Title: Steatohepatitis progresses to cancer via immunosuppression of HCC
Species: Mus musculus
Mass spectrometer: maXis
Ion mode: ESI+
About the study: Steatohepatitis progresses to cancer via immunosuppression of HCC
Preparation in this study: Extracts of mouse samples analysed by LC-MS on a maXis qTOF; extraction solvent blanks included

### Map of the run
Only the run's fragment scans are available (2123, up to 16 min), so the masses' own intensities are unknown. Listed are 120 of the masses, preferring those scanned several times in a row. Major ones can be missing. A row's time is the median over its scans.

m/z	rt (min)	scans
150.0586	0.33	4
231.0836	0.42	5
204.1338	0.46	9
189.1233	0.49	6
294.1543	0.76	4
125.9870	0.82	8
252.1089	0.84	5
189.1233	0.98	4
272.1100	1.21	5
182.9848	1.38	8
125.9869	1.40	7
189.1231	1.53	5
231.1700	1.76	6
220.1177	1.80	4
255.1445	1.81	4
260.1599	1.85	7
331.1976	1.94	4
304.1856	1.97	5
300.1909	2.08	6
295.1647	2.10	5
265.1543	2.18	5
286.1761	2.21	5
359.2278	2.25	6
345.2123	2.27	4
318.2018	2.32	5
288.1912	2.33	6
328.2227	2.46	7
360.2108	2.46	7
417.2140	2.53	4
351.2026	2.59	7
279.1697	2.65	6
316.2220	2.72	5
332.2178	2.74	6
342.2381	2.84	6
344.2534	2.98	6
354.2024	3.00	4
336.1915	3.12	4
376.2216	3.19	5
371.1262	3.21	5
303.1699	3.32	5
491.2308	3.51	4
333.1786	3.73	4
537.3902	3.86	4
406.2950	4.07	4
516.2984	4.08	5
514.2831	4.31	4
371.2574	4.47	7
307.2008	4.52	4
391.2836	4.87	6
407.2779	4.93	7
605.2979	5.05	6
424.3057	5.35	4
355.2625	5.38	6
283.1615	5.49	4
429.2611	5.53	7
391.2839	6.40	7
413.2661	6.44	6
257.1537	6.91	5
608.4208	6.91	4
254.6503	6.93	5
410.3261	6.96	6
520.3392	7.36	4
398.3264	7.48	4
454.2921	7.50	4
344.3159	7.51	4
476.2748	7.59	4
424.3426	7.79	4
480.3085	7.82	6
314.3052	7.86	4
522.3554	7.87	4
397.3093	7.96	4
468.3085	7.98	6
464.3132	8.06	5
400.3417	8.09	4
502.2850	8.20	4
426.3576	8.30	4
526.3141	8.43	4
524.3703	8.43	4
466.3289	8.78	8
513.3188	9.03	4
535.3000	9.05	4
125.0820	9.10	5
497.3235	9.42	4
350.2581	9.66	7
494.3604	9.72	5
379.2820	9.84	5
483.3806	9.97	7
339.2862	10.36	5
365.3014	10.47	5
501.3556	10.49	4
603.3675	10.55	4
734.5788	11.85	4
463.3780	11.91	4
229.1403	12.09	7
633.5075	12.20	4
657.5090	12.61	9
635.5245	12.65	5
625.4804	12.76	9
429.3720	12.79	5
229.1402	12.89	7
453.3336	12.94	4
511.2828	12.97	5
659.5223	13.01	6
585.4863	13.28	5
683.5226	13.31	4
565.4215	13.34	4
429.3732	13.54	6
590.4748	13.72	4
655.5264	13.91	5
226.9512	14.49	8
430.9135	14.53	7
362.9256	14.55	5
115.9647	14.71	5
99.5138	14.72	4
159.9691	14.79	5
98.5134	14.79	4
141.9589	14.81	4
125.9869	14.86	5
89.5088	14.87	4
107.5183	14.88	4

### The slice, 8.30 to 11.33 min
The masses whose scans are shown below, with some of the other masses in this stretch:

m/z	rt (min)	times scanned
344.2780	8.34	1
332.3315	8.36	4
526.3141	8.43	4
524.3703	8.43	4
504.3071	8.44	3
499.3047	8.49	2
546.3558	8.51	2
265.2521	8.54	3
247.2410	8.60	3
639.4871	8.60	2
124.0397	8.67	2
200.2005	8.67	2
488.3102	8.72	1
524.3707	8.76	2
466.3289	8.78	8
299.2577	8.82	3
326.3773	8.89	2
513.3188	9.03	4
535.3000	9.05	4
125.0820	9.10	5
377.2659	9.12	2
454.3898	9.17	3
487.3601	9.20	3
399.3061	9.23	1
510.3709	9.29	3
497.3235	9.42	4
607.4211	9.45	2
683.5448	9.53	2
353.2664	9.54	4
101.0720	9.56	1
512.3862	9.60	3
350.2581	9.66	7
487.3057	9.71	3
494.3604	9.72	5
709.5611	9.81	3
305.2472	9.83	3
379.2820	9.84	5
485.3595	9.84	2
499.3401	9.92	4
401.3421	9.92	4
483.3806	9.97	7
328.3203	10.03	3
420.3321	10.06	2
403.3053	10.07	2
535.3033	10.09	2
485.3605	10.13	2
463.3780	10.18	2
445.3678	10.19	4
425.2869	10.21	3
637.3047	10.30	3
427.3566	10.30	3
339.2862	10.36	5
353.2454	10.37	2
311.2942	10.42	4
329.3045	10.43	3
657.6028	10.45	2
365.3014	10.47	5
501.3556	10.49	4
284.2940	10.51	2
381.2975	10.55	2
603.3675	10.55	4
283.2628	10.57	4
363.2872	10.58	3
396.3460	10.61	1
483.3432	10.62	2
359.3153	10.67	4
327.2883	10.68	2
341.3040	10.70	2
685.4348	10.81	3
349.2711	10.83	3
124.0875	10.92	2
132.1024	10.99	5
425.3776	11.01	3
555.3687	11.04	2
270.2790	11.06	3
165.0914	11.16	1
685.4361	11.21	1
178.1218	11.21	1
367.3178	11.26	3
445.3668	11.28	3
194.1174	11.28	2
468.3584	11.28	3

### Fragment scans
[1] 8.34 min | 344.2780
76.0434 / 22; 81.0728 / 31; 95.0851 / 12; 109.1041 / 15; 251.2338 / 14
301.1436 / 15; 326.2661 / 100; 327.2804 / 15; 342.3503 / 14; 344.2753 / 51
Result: Low-mass fragments fit 95.0851 C7H11+.

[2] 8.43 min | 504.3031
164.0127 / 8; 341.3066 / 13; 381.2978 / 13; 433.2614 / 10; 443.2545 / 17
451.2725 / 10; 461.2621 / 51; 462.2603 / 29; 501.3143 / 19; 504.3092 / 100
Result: Tentative composition C23H48NNaO7P+. A better scan would help confirm this.

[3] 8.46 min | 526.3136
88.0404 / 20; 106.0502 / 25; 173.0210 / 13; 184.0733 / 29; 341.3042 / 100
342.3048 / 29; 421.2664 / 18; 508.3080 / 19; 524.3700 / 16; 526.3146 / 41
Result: Likely the lipid LPS 18:0 (C24H48NO9P, [M+H]+).
Peaks:
526.3146 precursor
341.3042 C21H41O3+
184.0733 C5H15NO4P+
173.0210 C3H10O6P+
106.0502 C3H8NO3+
88.0404 C3H6NO2+

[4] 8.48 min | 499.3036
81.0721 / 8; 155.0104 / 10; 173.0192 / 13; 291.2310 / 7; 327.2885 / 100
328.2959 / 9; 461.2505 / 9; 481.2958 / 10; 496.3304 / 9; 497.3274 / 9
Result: Likely the lipid LPG 17:0 (C23H47O9P, [M+H]+).
Peaks:
481.2958 C23H46O8P+ (loss of H2O)
327.2885 C20H39O3+
155.0104 C3H8O5P+

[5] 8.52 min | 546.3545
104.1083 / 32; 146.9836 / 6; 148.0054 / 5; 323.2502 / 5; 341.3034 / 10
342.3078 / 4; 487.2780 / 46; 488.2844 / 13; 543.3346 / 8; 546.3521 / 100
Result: Ion formula C26H54NNaO7P+; adduct and structure open. A better scan would help confirm this.

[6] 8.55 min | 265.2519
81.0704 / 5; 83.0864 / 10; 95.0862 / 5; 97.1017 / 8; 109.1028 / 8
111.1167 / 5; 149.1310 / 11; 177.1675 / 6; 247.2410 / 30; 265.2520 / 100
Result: Ion formula C18H33O+; adduct and structure open. A better scan would help confirm this.

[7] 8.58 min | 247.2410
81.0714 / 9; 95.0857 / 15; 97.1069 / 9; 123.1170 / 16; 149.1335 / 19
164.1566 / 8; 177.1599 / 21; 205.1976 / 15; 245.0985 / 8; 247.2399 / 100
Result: Low-mass fragments fit 123.1170 C9H15+, 95.0857 C7H11+.

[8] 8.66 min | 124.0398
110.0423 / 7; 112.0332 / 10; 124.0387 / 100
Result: Tentative composition C6H6NO2+. A better scan would help confirm this.

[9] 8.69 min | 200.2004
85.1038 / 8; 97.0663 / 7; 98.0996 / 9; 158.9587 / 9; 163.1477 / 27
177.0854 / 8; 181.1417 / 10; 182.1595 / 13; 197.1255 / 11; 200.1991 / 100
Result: No annotation.

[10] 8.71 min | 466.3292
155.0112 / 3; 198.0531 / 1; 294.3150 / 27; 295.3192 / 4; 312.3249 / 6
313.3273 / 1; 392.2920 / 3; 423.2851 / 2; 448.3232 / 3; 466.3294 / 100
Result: Lipid LPE O-18:1 (C23H48NO6P, [M+H]+), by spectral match.
Peaks:
466.3294 precursor
392.2920 C20H43NO4P+ (loss of C3H6O2)
294.3150 C20H40N+
198.0531 C5H13NO5P+
155.0112 C3H8O5P+

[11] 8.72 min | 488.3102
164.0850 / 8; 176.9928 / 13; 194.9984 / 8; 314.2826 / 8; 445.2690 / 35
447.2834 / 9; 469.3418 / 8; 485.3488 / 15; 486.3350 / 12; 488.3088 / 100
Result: Appears at about the same time as scan 10, and together they fit one molecule, C23H48NO6P, as [M+H]+ there and [M+Na]+ here. Going by this scan only: No annotation.

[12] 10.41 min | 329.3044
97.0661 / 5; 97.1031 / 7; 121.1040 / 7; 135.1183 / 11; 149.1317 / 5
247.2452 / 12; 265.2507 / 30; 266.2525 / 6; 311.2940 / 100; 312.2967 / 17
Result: Likely formula C20H40O3 ([M+H]+, ion C20H41O3+). A better scan would help confirm this.
Peaks:
311.2940 C20H39O2+ (loss of H2O)
97.0661 C6H9O+

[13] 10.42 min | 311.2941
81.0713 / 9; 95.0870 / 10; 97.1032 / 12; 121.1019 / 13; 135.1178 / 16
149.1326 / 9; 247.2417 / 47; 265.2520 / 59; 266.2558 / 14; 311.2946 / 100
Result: Appears at about the same time as scan 12, and together they fit one molecule, C20H40O3, as [M+H]+ there and [M+H-H2O]+ here. That would make the ion C20H39O2+.
Peaks:
311.2946 precursor
265.2520 C18H33O+ (loss of C2H6O)
247.2417 C18H31+
149.1326 C11H17+
135.1178 C10H15+
121.1019 C9H13+

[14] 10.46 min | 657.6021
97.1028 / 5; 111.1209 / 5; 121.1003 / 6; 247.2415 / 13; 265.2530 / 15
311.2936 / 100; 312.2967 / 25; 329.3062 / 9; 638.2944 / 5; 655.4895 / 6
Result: Appears at about the same time as scan 12, and together they fit one molecule, C20H40O3, as [M+H]+ there and [2M+H]+ here. That would make the ion C40H81O6+.
Peaks:
329.3062 C20H41O3+
311.2936 C20H39O2+
265.2530 C18H33O+
247.2415 C18H31+

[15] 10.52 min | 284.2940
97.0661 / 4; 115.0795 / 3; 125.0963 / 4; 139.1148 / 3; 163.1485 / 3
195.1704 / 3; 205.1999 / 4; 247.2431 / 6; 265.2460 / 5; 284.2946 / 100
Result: Tentative composition C18H38NO+.

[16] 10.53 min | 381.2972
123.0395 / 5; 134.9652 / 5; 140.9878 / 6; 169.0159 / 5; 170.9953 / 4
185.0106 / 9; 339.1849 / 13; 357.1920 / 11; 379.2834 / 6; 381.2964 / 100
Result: Tentative composition C21H42NaO4+. A better scan would help confirm this.

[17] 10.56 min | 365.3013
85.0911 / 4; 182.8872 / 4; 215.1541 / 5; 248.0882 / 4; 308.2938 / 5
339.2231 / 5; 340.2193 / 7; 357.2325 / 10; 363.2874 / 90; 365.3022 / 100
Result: Tentative composition C21H42NaO3+. A better scan would help confirm this.

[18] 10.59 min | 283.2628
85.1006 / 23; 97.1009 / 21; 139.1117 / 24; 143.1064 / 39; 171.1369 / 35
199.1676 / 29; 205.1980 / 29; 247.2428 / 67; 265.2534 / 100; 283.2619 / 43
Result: Likely formula C18H34O2 ([M+H]+, ion C18H35O2+).
Peaks:
283.2619 precursor
265.2534 C18H33O+ (loss of H2O)
247.2428 C18H31+ (loss of 2 H2O)
143.1064 C8H15O2+
139.1117 C9H15O+
97.1009 C7H13+
85.1006 C6H13+

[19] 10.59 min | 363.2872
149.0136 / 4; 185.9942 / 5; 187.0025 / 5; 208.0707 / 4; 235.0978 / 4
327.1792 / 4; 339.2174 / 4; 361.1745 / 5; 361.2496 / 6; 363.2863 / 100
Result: Tentative composition C21H40NaO3+. Another ion of the same compound would help confirm this.

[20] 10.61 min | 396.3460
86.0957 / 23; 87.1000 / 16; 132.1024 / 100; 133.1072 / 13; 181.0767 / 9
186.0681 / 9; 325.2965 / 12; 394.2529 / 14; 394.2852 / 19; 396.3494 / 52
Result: A weak lead: FA 18:1 amide of leucine, C24H45NO3, [M+H]+.
Peaks:
396.3494 precursor
132.1024 C6H14NO2+

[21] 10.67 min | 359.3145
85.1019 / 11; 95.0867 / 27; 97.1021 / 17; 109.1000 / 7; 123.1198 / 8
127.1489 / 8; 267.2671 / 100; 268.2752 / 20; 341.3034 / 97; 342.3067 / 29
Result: Ion formula C21H43O4+; adduct and structure open. A better scan would help confirm this.

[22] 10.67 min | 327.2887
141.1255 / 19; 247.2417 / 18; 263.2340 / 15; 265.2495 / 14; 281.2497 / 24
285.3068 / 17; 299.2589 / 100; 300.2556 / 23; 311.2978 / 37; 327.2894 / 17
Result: Tentative composition C20H39O3+.

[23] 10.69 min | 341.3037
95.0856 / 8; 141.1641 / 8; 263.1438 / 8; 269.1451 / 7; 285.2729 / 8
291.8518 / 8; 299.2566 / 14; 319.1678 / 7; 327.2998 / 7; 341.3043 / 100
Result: Tentative composition C21H41O3+. A better scan would help confirm this.

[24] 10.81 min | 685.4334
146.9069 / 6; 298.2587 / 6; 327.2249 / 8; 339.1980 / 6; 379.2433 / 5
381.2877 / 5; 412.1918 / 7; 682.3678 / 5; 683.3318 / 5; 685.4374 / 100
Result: Tentative composition C42H63NaO4P+. Another ion of the same compound would help confirm this.

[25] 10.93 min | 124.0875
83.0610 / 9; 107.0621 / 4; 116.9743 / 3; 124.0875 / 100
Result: Ion formula C6H10N3+; adduct and structure open. A better scan would help confirm this.
Peaks:
124.0875 precursor
83.0610 C4H7N2+ (loss of C2H3N)

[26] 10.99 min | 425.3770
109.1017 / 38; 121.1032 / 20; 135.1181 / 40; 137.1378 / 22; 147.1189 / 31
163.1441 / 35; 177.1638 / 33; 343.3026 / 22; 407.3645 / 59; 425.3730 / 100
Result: Low-mass fragments fit 163.1441 C7H19N2O2+, 135.1181 C10H15+, 109.1017 C8H13+.

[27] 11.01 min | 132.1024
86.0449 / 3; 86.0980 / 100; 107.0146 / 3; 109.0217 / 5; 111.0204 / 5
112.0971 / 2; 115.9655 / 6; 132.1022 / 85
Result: Ion formula C6H14NO2+; adduct and structure open. A better scan would help confirm this.

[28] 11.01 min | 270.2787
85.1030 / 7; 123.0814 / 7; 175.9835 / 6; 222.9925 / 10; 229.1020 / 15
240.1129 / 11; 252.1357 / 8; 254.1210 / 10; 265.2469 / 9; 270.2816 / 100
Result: Tentative composition C17H36NO+. A better scan would help confirm this.

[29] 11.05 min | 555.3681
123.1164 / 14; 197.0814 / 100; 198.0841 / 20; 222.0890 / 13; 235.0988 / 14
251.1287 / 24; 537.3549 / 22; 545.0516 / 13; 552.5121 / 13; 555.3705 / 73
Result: Tentative composition C34H51O6+.

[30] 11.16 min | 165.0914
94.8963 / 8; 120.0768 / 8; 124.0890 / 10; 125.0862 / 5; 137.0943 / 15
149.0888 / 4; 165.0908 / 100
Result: Ion formula C10H13O2+; adduct and structure open. A better scan would help confirm this.

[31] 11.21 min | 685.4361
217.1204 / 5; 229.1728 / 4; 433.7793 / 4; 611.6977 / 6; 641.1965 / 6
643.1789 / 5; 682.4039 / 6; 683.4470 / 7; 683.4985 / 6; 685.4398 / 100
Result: Tentative composition C42H63NaO4P+. Another ion of the same compound would help confirm this.

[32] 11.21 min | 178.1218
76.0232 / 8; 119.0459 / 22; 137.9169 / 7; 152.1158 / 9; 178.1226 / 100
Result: Ion formula C11H16NO+; adduct and structure open. A better scan would help confirm this.

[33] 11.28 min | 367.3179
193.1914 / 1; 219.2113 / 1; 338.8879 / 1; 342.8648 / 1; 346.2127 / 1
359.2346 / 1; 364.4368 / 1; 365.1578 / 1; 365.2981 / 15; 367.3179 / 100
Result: Tentative composition C21H44NaO3+. A better scan would help confirm this.

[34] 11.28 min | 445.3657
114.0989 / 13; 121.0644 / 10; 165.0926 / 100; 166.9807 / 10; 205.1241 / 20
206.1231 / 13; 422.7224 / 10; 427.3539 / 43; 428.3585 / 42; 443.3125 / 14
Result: Tentative composition C29H49O3+.

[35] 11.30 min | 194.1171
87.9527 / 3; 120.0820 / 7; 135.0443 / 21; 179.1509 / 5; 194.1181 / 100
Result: Likely formula C11H15NO2 ([M+H]+, ion C11H16NO2+).
Peaks:
194.1181 precursor
135.0443 C8H7O2+ (loss of C3H9N)
120.0820 C8H10N+ (loss of C3H6O2)

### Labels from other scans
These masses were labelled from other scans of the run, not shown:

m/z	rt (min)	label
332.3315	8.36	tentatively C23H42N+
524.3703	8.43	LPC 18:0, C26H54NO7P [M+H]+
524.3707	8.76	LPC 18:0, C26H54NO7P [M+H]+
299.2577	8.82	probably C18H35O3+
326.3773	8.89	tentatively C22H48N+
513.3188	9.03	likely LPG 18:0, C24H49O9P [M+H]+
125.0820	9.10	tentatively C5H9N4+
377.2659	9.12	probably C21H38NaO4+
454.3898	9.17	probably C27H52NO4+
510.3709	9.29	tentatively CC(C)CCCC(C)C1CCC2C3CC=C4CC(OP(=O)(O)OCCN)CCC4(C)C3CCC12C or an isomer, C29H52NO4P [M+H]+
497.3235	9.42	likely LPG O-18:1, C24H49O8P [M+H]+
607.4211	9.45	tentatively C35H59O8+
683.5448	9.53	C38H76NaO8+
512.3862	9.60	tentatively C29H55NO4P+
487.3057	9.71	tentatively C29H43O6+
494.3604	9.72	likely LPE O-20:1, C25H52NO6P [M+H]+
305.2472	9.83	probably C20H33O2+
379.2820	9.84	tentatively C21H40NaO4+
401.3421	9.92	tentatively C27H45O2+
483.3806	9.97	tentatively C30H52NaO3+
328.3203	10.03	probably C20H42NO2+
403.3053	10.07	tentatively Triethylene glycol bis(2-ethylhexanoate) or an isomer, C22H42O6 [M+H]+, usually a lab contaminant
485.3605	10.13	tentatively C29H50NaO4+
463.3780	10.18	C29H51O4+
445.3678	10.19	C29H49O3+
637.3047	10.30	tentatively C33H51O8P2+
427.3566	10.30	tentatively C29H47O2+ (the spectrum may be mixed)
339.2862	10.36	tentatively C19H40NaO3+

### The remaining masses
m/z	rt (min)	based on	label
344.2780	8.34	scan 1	unknown
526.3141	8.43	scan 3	likely LPS 18:0, C24H48NO9P [M+H]+
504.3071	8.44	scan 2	tentatively C23H48NNaO7P+
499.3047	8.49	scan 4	likely LPG 17:0, C23H47O9P [M+H]+
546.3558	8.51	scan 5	probably C26H54NNaO7P+
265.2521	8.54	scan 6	probably C18H33O+
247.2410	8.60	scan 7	unknown
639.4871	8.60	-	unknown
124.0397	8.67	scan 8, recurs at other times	tentatively C6H6NO2+ (perhaps background, or a peak's tail)
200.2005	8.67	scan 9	unknown
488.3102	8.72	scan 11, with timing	probably [M+Na]+ of the molecule that gives 466.3289 (putatively LPE O-18:1)
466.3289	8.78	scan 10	putatively LPE O-18:1, C23H48NO6P [M+H]+
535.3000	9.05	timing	probably [M+Na]+ of the molecule that gives 513.3188 (likely LPG 18:0)
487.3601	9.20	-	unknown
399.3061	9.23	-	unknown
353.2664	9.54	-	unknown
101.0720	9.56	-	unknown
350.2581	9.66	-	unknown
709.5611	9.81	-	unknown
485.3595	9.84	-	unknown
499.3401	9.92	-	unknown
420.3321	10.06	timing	probably [M+NH4]+ of the molecule that gives 403.3053 (tentatively Triethylene glycol bis(2-ethylhexanoate) or an isomer), usually a lab contaminant
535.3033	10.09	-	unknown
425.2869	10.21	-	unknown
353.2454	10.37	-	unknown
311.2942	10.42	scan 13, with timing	probably [M+H-H2O]+ of the molecule that gives 329.3045 (C20H40O3)
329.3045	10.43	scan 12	probably C20H40O3 [M+H]+
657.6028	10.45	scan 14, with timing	probably [2M+H]+ of the molecule that gives 329.3045 (C20H40O3)
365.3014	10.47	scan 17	tentatively C21H42NaO3+
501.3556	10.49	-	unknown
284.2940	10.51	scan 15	tentatively C18H38NO+
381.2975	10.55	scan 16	tentatively C21H42NaO4+
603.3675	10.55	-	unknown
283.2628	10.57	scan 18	probably C18H34O2 [M+H]+
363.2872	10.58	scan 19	tentatively C21H40NaO3+
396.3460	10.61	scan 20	tentatively FA 18:1 amide of leucine, C24H45NO3 [M+H]+
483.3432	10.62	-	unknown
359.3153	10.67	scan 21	probably C21H43O4+
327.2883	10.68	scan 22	tentatively C20H39O3+
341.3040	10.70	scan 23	tentatively C21H41O3+
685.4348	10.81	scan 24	tentatively C42H63NaO4P+
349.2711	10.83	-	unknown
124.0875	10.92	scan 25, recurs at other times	probably C6H10N3+ (perhaps background, or a peak's tail)
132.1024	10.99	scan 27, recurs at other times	probably C6H14NO2+ (perhaps background, or a peak's tail)
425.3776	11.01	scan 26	unknown
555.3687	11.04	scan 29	tentatively C34H51O6+
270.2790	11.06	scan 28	tentatively C17H36NO+
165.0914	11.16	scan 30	probably C10H13O2+
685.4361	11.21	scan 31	tentatively C42H63NaO4P+
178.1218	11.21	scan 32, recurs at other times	probably C11H16NO+ (perhaps background, or a peak's tail)
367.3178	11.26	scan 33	tentatively C21H44NaO3+
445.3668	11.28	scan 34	tentatively C29H49O3+
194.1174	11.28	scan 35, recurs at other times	probably C11H15NO2 [M+H]+ (perhaps background, or a peak's tail)
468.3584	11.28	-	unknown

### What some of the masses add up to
- At 8.78 min, 2 masses probably come from one molecule, putatively LPE O-18:1 (C23H48NO6P): 466.3289 [M+H]+ and 488.3102 [M+Na]+.
- At 9.03 min, 2 masses probably come from one molecule, likely LPG 18:0 (C24H49O9P): 513.3188 [M+H]+ and 535.3000 [M+Na]+.
- At 10.07 min, 2 masses probably come from one molecule, tentatively Triethylene glycol bis(2-ethylhexanoate) or an isomer (C22H42O6), usually a lab contaminant: 403.3053 [M+H]+ and 420.3321 [M+NH4]+.
- At 10.43 min, 3 masses probably come from one molecule, C20H40O3: 329.3045 [M+H]+, 311.2942 [M+H-H2O]+ and 657.6028 [2M+H]+.